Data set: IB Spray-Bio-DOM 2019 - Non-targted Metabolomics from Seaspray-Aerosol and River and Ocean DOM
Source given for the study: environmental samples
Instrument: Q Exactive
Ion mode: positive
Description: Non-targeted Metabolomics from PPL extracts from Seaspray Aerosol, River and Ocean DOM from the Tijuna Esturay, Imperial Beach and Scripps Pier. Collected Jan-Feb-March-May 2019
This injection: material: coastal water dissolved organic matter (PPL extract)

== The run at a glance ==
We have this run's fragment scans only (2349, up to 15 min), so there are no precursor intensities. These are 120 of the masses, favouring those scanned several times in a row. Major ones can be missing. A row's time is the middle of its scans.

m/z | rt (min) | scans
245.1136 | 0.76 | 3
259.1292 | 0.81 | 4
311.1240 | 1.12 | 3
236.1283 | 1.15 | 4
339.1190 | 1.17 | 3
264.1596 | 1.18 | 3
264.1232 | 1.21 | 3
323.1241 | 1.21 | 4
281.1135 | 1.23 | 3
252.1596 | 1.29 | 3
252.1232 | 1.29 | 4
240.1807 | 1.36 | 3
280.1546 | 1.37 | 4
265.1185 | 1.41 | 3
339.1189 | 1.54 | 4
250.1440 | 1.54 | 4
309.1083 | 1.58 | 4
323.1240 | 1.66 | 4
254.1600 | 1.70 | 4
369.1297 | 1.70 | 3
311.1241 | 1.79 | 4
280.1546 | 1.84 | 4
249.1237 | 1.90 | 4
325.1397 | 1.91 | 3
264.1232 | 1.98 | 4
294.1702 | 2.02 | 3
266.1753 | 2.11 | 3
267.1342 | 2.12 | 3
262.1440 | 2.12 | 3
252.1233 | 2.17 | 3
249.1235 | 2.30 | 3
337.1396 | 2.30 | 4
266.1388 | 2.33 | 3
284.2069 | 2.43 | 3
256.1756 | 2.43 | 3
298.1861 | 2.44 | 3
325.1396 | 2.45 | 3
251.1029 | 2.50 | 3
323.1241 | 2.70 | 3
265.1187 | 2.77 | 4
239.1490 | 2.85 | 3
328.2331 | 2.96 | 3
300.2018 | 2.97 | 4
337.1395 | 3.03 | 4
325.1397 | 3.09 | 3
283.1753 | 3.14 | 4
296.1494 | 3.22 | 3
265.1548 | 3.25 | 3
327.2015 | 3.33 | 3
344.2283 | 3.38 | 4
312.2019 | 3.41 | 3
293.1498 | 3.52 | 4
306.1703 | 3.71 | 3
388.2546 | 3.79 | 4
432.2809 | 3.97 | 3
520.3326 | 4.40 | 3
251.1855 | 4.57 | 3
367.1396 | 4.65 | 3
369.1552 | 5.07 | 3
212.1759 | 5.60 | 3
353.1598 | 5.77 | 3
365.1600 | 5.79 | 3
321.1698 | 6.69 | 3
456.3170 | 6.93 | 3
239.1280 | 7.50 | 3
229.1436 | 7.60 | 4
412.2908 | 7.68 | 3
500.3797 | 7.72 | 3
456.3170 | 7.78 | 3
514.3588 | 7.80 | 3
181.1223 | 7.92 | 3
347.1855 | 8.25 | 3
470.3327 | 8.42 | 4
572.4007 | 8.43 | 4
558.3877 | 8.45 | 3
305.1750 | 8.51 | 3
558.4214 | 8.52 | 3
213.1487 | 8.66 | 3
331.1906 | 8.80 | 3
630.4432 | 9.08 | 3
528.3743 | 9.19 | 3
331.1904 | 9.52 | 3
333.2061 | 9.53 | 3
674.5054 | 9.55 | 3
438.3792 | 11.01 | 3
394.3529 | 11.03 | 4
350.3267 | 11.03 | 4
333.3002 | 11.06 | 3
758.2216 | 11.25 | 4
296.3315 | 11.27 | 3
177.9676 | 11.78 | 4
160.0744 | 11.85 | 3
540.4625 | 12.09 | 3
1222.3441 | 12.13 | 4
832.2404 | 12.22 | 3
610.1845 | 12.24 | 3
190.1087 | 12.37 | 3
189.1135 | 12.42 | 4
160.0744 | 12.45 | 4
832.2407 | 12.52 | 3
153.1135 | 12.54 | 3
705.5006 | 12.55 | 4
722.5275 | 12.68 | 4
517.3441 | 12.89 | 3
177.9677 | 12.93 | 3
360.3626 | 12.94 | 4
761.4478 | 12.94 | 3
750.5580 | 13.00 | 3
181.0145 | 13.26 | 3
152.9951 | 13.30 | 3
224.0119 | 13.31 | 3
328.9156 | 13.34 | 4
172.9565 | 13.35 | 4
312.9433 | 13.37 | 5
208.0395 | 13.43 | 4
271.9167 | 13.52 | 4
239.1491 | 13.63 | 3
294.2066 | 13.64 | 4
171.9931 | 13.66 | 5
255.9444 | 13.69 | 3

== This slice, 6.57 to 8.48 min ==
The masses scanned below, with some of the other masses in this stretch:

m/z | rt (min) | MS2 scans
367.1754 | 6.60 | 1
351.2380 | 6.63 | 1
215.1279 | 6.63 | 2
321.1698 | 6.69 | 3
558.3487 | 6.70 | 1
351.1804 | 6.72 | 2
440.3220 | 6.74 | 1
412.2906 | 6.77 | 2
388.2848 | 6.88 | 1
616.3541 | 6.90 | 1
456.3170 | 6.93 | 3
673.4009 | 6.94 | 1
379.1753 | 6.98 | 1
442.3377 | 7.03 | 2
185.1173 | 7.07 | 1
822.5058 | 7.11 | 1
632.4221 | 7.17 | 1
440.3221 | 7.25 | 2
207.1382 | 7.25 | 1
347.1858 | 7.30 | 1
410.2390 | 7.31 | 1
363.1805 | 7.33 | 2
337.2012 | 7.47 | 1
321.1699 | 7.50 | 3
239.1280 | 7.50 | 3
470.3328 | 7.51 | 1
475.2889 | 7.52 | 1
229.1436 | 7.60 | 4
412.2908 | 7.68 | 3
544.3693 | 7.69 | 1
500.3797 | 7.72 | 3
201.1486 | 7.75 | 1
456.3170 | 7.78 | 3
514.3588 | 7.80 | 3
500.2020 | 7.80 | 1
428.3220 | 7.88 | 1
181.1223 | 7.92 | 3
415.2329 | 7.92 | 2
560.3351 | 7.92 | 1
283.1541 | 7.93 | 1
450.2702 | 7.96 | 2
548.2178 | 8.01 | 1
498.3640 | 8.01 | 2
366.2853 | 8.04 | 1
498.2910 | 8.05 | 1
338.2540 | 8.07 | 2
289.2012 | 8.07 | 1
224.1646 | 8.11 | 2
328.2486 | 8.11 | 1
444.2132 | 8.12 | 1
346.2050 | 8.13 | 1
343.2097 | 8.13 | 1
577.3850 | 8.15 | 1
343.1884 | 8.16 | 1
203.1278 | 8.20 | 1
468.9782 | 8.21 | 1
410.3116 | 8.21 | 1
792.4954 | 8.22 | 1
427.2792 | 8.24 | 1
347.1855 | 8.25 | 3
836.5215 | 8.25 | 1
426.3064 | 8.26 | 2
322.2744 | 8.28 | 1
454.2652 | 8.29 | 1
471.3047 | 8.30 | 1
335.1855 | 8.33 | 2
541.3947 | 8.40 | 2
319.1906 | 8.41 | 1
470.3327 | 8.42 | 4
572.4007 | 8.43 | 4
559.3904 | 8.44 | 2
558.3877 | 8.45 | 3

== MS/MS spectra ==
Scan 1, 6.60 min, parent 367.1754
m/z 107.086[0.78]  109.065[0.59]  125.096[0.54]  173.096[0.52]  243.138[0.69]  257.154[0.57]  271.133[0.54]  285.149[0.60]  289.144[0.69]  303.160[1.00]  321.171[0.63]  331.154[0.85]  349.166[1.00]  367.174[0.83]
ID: Ion formula C19H27O7+; adduct and structure open. Confidence 1.00.
Peaks: m/z 107.086 C8H11+ | m/z 109.065 C7H9O+ | m/z 125.096 C8H13O+ | m/z 173.096 C12H13O+ (loss of C7H14O6) | m/z 243.138 C16H19O2+ (loss of C3H8O5) | m/z 257.154 C17H21O2+ (loss of C2H6O5) | m/z 271.133 C17H19O3+ | m/z 285.149 C18H21O3+ | m/z 289.144 C17H21O4+ (loss of C2H6O3) | m/z 303.160 C18H23O4+ (loss of CH2O2 + H2O) | m/z 321.171 C18H25O5+ (loss of CH2O2) | m/z 331.154 C19H23O5+ (loss of 2 H2O) | m/z 349.166 C19H25O6+ (loss of H2O) | m/z 367.174 C19H27O7+ precursor

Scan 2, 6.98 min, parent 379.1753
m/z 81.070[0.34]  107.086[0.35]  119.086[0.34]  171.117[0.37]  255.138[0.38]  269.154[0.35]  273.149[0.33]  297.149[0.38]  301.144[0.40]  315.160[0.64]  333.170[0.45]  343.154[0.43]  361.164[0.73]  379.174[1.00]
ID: Likely formula C20H26O7 ([M+H]+, ion C20H27O7+). Confidence 0.95.
Peaks: m/z 81.070 C6H9+ | m/z 107.086 C8H11+ | m/z 119.086 C9H11+ | m/z 171.117 C13H15+ | m/z 255.138 C17H19O2+ (loss of C3H8O5) | m/z 269.154 C18H21O2+ (loss of C2H6O5) | m/z 273.149 C17H21O3+ (loss of C3H6O4) | m/z 297.149 C19H21O3+ | m/z 301.144 C18H21O4+ (loss of C2H6O3) | m/z 315.160 C19H23O4+ (loss of CH2O2 + H2O) | m/z 333.170 C19H25O5+ (loss of CH2O2) | m/z 343.154 C20H23O5+ (loss of 2 H2O) | m/z 361.164 C20H25O6+ (loss of H2O) | m/z 379.174 C20H27O7+ precursor

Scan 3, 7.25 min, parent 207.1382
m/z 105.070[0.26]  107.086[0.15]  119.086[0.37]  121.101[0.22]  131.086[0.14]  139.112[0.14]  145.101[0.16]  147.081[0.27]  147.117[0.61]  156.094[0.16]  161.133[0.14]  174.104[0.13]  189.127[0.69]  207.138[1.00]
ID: Likely formula C13H18O2 ([M+H]+, ion C13H19O2+). Confidence 0.77.
Candidates for C13H18O2 [M+H]+, with the chance of each: CC1=CCC2(O1)C(C)=CC(=O)CC2(C)C 5% | 4-Oxo-b-ionone, CC(=O)C=CC1=C(C)C(=O)CCC1(C)C 5% | 3,5,5-trimethyl-4-[(E)-3-oxobut-1-enyl]cyclohex-2-en-1-one, CC(=O)C=CC1C(C)=CC(=O)CC1(C)C 5% | C=C1C=CCC(C)(C)C1(O)C=CC(C)=O 3% | not listed 82%
Peaks: m/z 105.070 C8H9+ (loss of C5H10O2) | m/z 107.086 C8H11+ (loss of C5H8O2) | m/z 119.086 C9H11+ (loss of C4H8O2) | m/z 121.101 C9H13+ (loss of C4H6O2) | m/z 131.086 C10H11+ (loss of C3H8O2) | m/z 139.112 C9H15O+ (loss of C4H4O) | m/z 145.101 C11H13+ (loss of C2H6O2) | m/z 147.081 C10H11O+ (loss of C3H8O) | m/z 147.117 C11H15+ (loss of C2H4O2) | m/z 156.094 C12H12+• | m/z 161.133 C12H17+ (loss of CH2O2) | m/z 174.104 C12H14O+• | m/z 189.127 C13H17O+ (loss of H2O) | m/z 207.138 C13H19O2+ precursor

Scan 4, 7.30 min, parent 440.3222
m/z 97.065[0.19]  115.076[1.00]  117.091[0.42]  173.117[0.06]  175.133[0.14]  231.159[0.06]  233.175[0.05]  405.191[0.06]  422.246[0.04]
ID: Likely formula C21H42O8 ([M+NH4]+, ion C21H46NO8+). Confidence 0.96. Likely class: Organooxygen compounds.
Peaks: m/z 97.065 C6H9O+ | m/z 115.076 C6H11O2+ | m/z 117.091 C6H13O2+ | m/z 173.117 C9H17O3+ | m/z 175.133 C9H19O3+ | m/z 231.159 C12H23O4+ | m/z 233.175 C12H25O4+

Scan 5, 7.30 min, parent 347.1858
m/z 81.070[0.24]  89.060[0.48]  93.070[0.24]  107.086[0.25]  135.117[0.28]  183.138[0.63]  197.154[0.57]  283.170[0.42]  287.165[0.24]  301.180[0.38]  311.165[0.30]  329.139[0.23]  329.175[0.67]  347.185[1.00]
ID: Ion formula C20H27O5+; adduct and structure open. Confidence 1.00.
Peaks: m/z 81.070 C6H9+ | m/z 93.070 C7H9+ | m/z 107.086 C8H11+ | m/z 135.117 C10H15+ | m/z 183.138 C11H19O2+ (loss of C9H8O3) | m/z 197.154 C12H21O2+ (loss of C8H6O3) | m/z 283.170 C19H23O2+ (loss of CH2O2 + H2O) | m/z 287.165 C18H23O3+ (loss of C2H4O2) | m/z 301.180 C19H25O3+ (loss of CH2O2) | m/z 311.165 C20H23O3+ (loss of 2 H2O) | m/z 329.175 C20H25O4+ (loss of H2O) | m/z 347.185 C20H27O5+ precursor

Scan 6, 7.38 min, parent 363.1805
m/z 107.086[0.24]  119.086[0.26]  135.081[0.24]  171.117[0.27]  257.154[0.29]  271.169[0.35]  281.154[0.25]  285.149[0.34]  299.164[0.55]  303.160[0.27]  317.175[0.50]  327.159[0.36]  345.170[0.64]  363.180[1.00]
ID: Likely formula C20H26O6 ([M+H]+, ion C20H27O6+). Confidence 0.93.
Peaks: m/z 107.086 C8H11+ | m/z 119.086 C9H11+ | m/z 135.081 C9H11O+ | m/z 171.117 C13H15+ (loss of C7H12O6) | m/z 257.154 C17H21O2+ (loss of C3H6O4) | m/z 271.169 C18H23O2+ (loss of C2H4O4) | m/z 281.154 C19H21O2+ | m/z 285.149 C18H21O3+ (loss of C2H6O3) | m/z 299.164 C19H23O3+ (loss of CH2O2 + H2O) | m/z 303.160 C18H23O4+ (loss of C2H4O2) | m/z 317.175 C19H25O4+ (loss of CH2O2) | m/z 327.159 C20H23O4+ (loss of 2 H2O) | m/z 345.170 C20H25O5+ (loss of H2O) | m/z 363.180 C20H27O6+ precursor

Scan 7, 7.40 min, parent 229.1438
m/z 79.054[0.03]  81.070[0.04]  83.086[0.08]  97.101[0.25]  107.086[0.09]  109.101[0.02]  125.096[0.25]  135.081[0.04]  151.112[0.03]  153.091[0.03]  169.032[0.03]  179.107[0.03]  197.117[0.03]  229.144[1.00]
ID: Ion formula C12H21O4+; adduct and structure open. Confidence 1.00.
Peaks: m/z 79.054 C6H7+ (loss of C6H14O4) | m/z 81.070 C6H9+ (loss of C6H12O4) | m/z 83.086 C6H11+ (loss of C6H10O4) | m/z 97.101 C7H13+ (loss of C5H8O4) | m/z 107.086 C8H11+ (loss of C4H10O4) | m/z 109.101 C8H13+ (loss of C4H8O4) | m/z 125.096 C8H13O+ (loss of C4H8O3) | m/z 135.081 C9H11O+ | m/z 151.112 C10H15O+ (loss of C2H6O3) | m/z 153.091 C9H13O2+ (loss of C3H8O2) | m/z 179.107 C11H15O2+ | m/z 197.117 C11H17O3+ (loss of CH4O) | m/z 229.144 C12H21O4+ precursor

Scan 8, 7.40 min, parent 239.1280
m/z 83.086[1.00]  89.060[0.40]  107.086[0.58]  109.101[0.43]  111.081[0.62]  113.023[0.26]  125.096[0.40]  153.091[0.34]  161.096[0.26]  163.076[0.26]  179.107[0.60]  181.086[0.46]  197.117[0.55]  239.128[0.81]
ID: Likely formula C13H18O4 ([M+H]+, ion C13H19O4+). Confidence 0.96. Likely class: Benzene and substituted derivatives.
Peaks: m/z 83.086 C6H11+ (loss of C7H8O4) | m/z 89.060 C4H9O2+ (loss of C9H10O2) | m/z 107.086 C8H11+ (loss of C5H8O4) | m/z 109.101 C8H13+ (loss of C5H6O4) | m/z 111.081 C7H11O+ (loss of C6H8O3) | m/z 113.023 C5H5O3+ (loss of C8H14O) | m/z 125.096 C8H13O+ (loss of C5H6O3) | m/z 153.091 C9H13O2+ (loss of C4H6O2) | m/z 161.096 C11H13O+ (loss of C2H6O3) | m/z 163.076 C10H11O2+ (loss of C3H8O2) | m/z 179.107 C11H15O2+ (loss of C2H4O2) | m/z 181.086 C10H13O3+ (loss of C3H6O) | m/z 197.117 C11H17O3+ (loss of C2H2O) | m/z 239.128 C13H19O4+ precursor

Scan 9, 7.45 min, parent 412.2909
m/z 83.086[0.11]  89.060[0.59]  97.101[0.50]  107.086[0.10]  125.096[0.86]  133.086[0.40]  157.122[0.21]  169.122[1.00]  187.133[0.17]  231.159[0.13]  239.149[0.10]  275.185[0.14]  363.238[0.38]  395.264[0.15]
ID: Likely formula C19H38O8 ([M+NH4]+, ion C19H42NO8+). Confidence 1.00. Likely class: Fatty Acyls.
Peaks: m/z 83.086 C6H11+ | m/z 89.060 C4H9O2+ | m/z 97.101 C7H13+ | m/z 107.086 C8H11+ | m/z 125.096 C8H13O+ | m/z 133.086 C6H13O3+ | m/z 157.122 C9H17O2+ | m/z 169.122 C10H17O2+ | m/z 187.133 C10H19O3+ | m/z 239.149 C10H23O6+ (loss of C9H19NO2) | m/z 363.238 C18H35O7+ | m/z 395.264 C19H39O8+ (loss of NH3)

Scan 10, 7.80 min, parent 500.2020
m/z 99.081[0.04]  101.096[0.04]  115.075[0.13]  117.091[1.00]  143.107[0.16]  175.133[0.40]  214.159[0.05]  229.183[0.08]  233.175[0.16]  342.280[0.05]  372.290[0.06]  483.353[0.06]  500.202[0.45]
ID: Fragments with one fitting formula: 143.107 C8H15O2+, 117.091 C6H13O2+, 115.075 C6H11O2+. Tentative formulas, best first: C21H36NNaO9P+, score 0.14. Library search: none.

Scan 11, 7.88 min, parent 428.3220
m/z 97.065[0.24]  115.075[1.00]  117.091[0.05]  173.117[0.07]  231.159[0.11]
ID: Likely formula C20H42O8 ([M+NH4]+, ion C20H46NO8+). Confidence 0.78.
Peaks: m/z 97.065 C6H9O+ | m/z 115.075 C6H11O2+ | m/z 117.091 C6H13O2+ | m/z 173.117 C9H17O3+ | m/z 231.159 C12H23O4+

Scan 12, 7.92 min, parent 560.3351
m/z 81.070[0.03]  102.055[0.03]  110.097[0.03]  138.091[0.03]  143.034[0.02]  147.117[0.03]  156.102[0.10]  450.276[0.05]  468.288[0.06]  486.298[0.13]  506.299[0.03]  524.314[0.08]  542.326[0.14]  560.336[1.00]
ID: Mass differences fit H2O to 542.326, 2 H2O to 524.314. Tentative formulas, best first: C28H51NO8P+, score 0.86; C33H47NNaO5+, score 0.10. The first would be C28H50NO8P as [M+H]+. Under C28H51NO8P+: assigned product ions: 542.326 C28H49NO7P+, 524.314 C28H47NO6P+, 486.298 C25H45NO6P+, 468.288 C25H43NO5P+, 450.276 C25H41NO4P+, 156.102 C8H14NO2+, 147.117 C11H15+, 143.034 C6H7O4+, 138.091 C8H12NO+, 110.097 C7H12N+, 102.055 C4H8NO2+, 81.070 C6H9+. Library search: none.

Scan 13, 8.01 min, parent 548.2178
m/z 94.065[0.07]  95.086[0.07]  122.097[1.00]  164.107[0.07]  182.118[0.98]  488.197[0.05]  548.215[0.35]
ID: Fragments with one fitting formula: 164.107 C10H14NO+, 122.097 C8H12N+, 95.086 C7H11+, 94.065 C6H8N+. Tentative formulas, best first: C20H38NO16+, score 0.45; C24H40NO9P2+, score 0.43. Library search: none.

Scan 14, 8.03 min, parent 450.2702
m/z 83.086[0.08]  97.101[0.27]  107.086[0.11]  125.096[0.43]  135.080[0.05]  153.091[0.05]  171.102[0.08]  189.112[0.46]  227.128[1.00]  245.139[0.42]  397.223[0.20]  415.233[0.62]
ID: Best ion formula, uncertain: C21H40NO9+.
Peaks: m/z 83.086 C6H11+ | m/z 97.101 C7H13+ | m/z 107.086 C8H11+ | m/z 125.096 C8H13O+ | m/z 135.080 C9H11O+ | m/z 153.091 C9H13O2+ | m/z 171.102 C9H15O3+ | m/z 189.112 C9H17O4+ | m/z 227.128 C12H19O4+ | m/z 245.139 C12H21O5+ | m/z 397.223 C21H33O7+ (loss of 2 H2O + NH3) | m/z 415.233 C21H35O8+ (loss of H2O + NH3)

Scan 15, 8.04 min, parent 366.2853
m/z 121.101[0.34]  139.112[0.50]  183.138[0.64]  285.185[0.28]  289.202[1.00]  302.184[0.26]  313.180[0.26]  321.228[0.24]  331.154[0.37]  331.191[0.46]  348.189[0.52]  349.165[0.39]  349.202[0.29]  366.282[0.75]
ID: Mass differences fit C2H7N to 321.228. Fragments with one fitting formula: 139.112 C9H15O+, 121.101 C9H13+. No confident formula. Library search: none.

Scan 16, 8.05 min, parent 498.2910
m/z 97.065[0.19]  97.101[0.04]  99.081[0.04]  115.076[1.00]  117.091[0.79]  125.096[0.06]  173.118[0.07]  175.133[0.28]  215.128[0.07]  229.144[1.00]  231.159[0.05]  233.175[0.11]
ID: Best ion formula, uncertain: C22H44NO11+. Confidence 0.79.
Peaks: m/z 97.065 C6H9O+ | m/z 97.101 C7H13+ | m/z 99.081 C6H11O+ | m/z 115.076 C6H11O2+ | m/z 117.091 C6H13O2+ | m/z 125.096 C8H13O+ | m/z 173.118 C9H17O3+ | m/z 175.133 C9H19O3+ | m/z 215.128 C11H19O4+ | m/z 229.144 C12H21O4+ | m/z 231.159 C12H23O4+ | m/z 233.175 C12H25O4+

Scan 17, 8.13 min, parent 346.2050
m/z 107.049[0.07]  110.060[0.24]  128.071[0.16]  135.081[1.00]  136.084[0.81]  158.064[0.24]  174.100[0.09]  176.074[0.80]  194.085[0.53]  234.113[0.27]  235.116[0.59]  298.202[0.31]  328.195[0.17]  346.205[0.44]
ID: Best ion formula, uncertain: C17H32NO4S+. A better scan would help confirm this. Confidence 0.85.
Peaks: m/z 107.049 C7H7O+ | m/z 110.060 C6H8NO+ | m/z 128.071 C6H10NO2+ | m/z 135.081 C9H11O+ | m/z 158.064 C7H12NOS+ (loss of C10H20O3) | m/z 176.074 C7H14NO2S+ (loss of C10H18O2) | m/z 194.085 C7H16NO3S+ (loss of C10H16O) | m/z 235.116 C14H19OS+ | m/z 298.202 C16H28NO4+ (loss of CH4S) | m/z 328.195 C17H30NO3S+ (loss of H2O) | m/z 346.205 C17H32NO4S+ precursor

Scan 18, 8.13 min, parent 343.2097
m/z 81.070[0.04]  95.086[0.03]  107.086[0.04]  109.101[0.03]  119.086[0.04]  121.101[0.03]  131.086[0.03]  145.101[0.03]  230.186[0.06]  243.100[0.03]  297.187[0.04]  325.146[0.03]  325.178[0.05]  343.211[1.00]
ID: Likely formula C16H32O6 ([M+Na]+, ion C16H32NaO6+). This ion alone may not settle the call. Confidence 0.92.
Peaks: m/z 81.070 C6H9+ | m/z 95.086 C7H11+ | m/z 107.086 C8H11+ | m/z 109.101 C8H13+ | m/z 119.086 C9H11+ | m/z 121.101 C9H13+ | m/z 131.086 C10H11+ | m/z 145.101 C11H13+ | m/z 343.211 C16H32NaO6+ precursor

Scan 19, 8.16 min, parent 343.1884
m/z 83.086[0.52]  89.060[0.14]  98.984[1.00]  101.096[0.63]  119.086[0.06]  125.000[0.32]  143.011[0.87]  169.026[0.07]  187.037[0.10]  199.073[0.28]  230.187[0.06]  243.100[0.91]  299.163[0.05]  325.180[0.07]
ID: Tentatively bis(2-butoxyethyl) 2-hydroxyethyl phosphate, CCCCOCCOP(=O)(OCCO)OCCOCCCC (C14H31O7P, [M+H]+). Confidence 0.62. Likely class: Organic phosphoric acids and derivatives.
Candidates for C14H31O7P [M+H]+, with the chance of each: bis(2-butoxyethyl) 2-hydroxyethyl phosphate, CCCCOCCOP(=O)(OCCO)OCCOCCCC 62% | CCCCOCCOCCOP(=O)(O)OCCOCCCC (in silico) 5% | not listed 33%
Peaks: m/z 83.086 C6H11+ | m/z 89.060 C4H9O2+ | m/z 98.984 H4O4P+ | m/z 101.096 C6H13O+ | m/z 119.086 C9H11+ | m/z 125.000 C2H6O4P+ | m/z 143.011 C2H8O5P+ | m/z 169.026 C4H10O5P+ (loss of C10H22O2) | m/z 187.037 C4H12O6P+ (loss of C10H20O) | m/z 199.073 C6H16O5P+ (loss of C8H16O2) | m/z 243.100 C8H20O6P+ (loss of C6H12O)

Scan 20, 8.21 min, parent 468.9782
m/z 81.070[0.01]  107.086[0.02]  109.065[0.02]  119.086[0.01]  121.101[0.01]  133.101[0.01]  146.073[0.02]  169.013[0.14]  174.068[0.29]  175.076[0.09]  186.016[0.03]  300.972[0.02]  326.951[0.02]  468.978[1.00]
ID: Fragments with one fitting formula: 121.101 C9H13+, 109.065 C7H9O+, 107.086 C8H11+, 81.070 C6H9+. No confident formula. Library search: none.

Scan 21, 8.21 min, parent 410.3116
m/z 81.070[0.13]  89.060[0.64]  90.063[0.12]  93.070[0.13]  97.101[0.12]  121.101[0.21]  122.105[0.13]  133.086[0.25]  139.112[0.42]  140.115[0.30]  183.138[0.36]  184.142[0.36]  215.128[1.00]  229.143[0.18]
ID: Best ion formula, uncertain: C20H44NO7+. This ion alone may not settle the call. Confidence 0.68.
Peaks: m/z 81.070 C6H9+ | m/z 89.060 C4H9O2+ | m/z 93.070 C7H9+ | m/z 97.101 C7H13+ | m/z 121.101 C9H13+ | m/z 133.086 C6H13O3+ | m/z 139.112 C9H15O+ | m/z 183.138 C11H19O2+ | m/z 215.128 C11H19O4+

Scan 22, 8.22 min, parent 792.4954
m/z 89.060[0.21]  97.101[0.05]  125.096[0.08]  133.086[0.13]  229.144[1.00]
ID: Likely formula C36H70O17 ([M+NH4]+, ion C36H74NO17+). Confidence 0.88.
Candidates for C36H70O17 [M+NH4]+, with the chance of each: COC(=O)CCCCCCCC(=O)OCCOCCOCCOCCOCCOCCOCCOCCOCCOCCOCCOCCOCCO (in silico) 13% | O=C(O)CCCCCCCCC(=O)OCCOCCOCCOCCOCCOCCOCCOCCOCCOCCOCCOCCOCCO (in silico) 3% | not listed 84%
Peaks: m/z 89.060 C4H9O2+ | m/z 97.101 C7H13+ | m/z 125.096 C8H13O+ | m/z 133.086 C6H13O3+ | m/z 229.144 C12H21O4+

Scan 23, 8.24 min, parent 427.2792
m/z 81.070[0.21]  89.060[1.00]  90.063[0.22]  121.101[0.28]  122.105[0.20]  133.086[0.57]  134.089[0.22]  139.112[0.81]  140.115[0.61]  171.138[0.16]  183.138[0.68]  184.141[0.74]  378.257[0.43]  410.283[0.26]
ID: Fragments with one fitting formula: 171.138 C10H19O2+, 139.112 C9H15O+, 133.086 C6H13O3+, 121.101 C9H13+, 89.060 C4H9O2+, 81.070 C6H9+. No confident formula. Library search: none.

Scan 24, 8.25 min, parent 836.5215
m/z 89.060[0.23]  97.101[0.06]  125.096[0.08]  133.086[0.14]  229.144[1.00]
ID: Likely formula C38H74O18 ([M+NH4]+, ion C38H78NO18+). Confidence 0.80.
Candidates for C38H74O18 [M+NH4]+, with the chance of each: COC(=O)CCCCCCCC(=O)OCCOCCOCCOCCOCCOCCOCCOCCOCCOCCOCCOCCOCCOCCO (in silico) 14% | O=C(O)CCCCCCCCC(=O)OCCOCCOCCOCCOCCOCCOCCOCCOCCOCCOCCOCCOCCOCCO (in silico) 4% | not listed 82%
Peaks: m/z 89.060 C4H9O2+ | m/z 97.101 C7H13+ | m/z 125.096 C8H13O+ | m/z 133.086 C6H13O3+ | m/z 229.144 C12H21O4+

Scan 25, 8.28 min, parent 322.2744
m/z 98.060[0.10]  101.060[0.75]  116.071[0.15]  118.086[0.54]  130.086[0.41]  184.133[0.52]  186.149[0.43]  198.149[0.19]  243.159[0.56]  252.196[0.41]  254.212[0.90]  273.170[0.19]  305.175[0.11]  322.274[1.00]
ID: Likely formula C20H35NO2 ([M+H]+, ion C20H36NO2+). Confidence 0.87.
Peaks: m/z 98.060 C5H8NO+ | m/z 101.060 C5H9O2+ | m/z 116.071 C5H10NO2+ | m/z 118.086 C5H12NO2+ | m/z 130.086 C6H12NO2+ (loss of C14H24) | m/z 184.133 C10H18NO2+ (loss of C10H18) | m/z 186.149 C10H20NO2+ (loss of C10H16) | m/z 198.149 C11H20NO2+ (loss of C9H16) | m/z 252.196 C15H26NO2+ (loss of C5H10) | m/z 254.212 C15H28NO2+ (loss of C5H8) | m/z 322.274 C20H36NO2+ precursor

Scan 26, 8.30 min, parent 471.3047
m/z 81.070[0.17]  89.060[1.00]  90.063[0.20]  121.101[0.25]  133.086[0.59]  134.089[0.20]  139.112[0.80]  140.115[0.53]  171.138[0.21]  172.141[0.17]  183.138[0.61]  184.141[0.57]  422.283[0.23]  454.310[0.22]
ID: Fragments with one fitting formula: 171.138 C10H19O2+, 139.112 C9H15O+, 133.086 C6H13O3+, 121.101 C9H13+, 89.060 C4H9O2+, 81.070 C6H9+. No confident formula. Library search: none.

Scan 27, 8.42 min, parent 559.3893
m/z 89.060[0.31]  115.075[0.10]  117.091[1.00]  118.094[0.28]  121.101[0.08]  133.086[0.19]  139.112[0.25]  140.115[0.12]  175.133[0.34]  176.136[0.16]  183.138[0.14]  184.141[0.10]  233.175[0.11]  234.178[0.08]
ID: Likely formula C26H52O11 ([M+NH4]+, ion C26H56NO11+). The selected precursor is its M+1 isotope peak. Confidence 0.87.

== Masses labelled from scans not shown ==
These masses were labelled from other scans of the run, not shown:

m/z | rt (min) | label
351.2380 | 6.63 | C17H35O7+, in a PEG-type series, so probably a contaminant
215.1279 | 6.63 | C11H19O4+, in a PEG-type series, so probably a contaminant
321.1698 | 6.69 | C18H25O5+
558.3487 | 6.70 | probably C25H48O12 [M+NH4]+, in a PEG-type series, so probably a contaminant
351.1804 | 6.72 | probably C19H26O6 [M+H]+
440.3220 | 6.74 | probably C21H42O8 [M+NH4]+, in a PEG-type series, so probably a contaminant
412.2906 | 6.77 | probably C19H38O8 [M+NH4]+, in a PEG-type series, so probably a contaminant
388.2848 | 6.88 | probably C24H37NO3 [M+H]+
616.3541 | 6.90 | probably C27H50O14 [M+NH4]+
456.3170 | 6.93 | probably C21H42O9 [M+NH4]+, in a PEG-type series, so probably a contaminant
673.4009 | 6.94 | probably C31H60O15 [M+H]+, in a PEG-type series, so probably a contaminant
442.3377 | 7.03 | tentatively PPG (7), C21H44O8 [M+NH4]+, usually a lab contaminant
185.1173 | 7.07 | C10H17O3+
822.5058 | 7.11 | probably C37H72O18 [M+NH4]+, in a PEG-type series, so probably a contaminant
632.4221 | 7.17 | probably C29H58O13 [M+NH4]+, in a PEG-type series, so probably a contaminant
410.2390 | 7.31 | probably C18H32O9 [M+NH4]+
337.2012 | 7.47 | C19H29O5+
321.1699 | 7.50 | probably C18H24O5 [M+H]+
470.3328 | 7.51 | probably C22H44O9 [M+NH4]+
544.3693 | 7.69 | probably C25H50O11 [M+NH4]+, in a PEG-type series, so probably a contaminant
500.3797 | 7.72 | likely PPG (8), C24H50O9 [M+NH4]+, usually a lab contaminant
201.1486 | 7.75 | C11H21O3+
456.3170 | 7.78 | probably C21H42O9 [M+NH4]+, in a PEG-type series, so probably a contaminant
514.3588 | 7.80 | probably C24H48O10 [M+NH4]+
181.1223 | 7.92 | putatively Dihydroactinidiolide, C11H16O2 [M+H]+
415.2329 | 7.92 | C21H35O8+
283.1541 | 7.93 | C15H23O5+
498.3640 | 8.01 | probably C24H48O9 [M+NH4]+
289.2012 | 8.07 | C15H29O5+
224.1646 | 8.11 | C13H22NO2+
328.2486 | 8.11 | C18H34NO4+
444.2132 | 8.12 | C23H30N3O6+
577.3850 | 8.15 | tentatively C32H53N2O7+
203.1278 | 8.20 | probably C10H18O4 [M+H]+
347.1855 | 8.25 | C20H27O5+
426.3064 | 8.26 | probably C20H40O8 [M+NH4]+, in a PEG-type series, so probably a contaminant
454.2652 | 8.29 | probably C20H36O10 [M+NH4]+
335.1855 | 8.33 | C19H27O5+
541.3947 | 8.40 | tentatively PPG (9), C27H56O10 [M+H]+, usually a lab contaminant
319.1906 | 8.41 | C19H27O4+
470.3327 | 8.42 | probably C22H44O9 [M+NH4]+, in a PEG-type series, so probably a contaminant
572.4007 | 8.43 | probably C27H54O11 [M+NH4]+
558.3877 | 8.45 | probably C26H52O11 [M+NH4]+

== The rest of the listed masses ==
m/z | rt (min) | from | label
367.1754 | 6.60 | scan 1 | C19H27O7+
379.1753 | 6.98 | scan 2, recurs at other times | probably C20H26O7 [M+H]+ (perhaps background, or a peak's tail)
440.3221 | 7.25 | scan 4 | probably C21H42O8 [M+NH4]+, in a PEG-type series, so probably a contaminant
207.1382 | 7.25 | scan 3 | probably C13H18O2 [M+H]+
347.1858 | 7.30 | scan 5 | C20H27O5+
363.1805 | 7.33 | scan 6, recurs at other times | probably C20H26O6 [M+H]+ (perhaps background, or a peak's tail)
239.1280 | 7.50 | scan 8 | probably C13H18O4 [M+H]+
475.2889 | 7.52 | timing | probably [M+Na]+ of the molecule that gives 470.3328 (C22H44O9)
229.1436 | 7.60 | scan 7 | C12H21O4+
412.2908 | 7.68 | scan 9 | probably C19H38O8 [M+NH4]+, in a PEG-type series, so probably a contaminant
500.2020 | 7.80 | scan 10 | unknown
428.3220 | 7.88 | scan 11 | probably C20H42O8 [M+NH4]+
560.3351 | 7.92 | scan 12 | unknown
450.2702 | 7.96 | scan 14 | tentatively C21H40NO9+
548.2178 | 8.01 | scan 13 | unknown
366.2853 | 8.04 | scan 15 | unknown
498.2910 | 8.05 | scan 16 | tentatively C22H44NO11+
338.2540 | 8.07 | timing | probably [M+NH4]+ of the molecule that gives 343.2097 (C16H32O6)
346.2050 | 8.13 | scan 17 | tentatively C17H32NO4S+
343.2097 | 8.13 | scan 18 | probably C16H32O6 [M+Na]+
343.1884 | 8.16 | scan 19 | tentatively bis(2-butoxyethyl) 2-hydroxyethyl phosphate, C14H31O7P [M+H]+, usually a lab contaminant
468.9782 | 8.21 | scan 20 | unknown
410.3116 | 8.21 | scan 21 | tentatively C20H44NO7+
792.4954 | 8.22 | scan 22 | probably C36H70O17 [M+NH4]+
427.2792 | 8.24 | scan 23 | unknown
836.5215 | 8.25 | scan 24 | probably C38H74O18 [M+NH4]+
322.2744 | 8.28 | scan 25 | probably C20H35NO2 [M+H]+
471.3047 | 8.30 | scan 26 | unknown
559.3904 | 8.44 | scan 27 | perhaps an isotope peak of C26H56NO11+

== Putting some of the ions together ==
- At 7.51 min, 2 masses probably come from one molecule, C22H44O9: 470.3328 [M+NH4]+ and 475.2889 [M+Na]+.
- At 8.13 min, 2 masses probably come from one molecule, C16H32O6: 343.2097 [M+Na]+ and 338.2540 [M+NH4]+.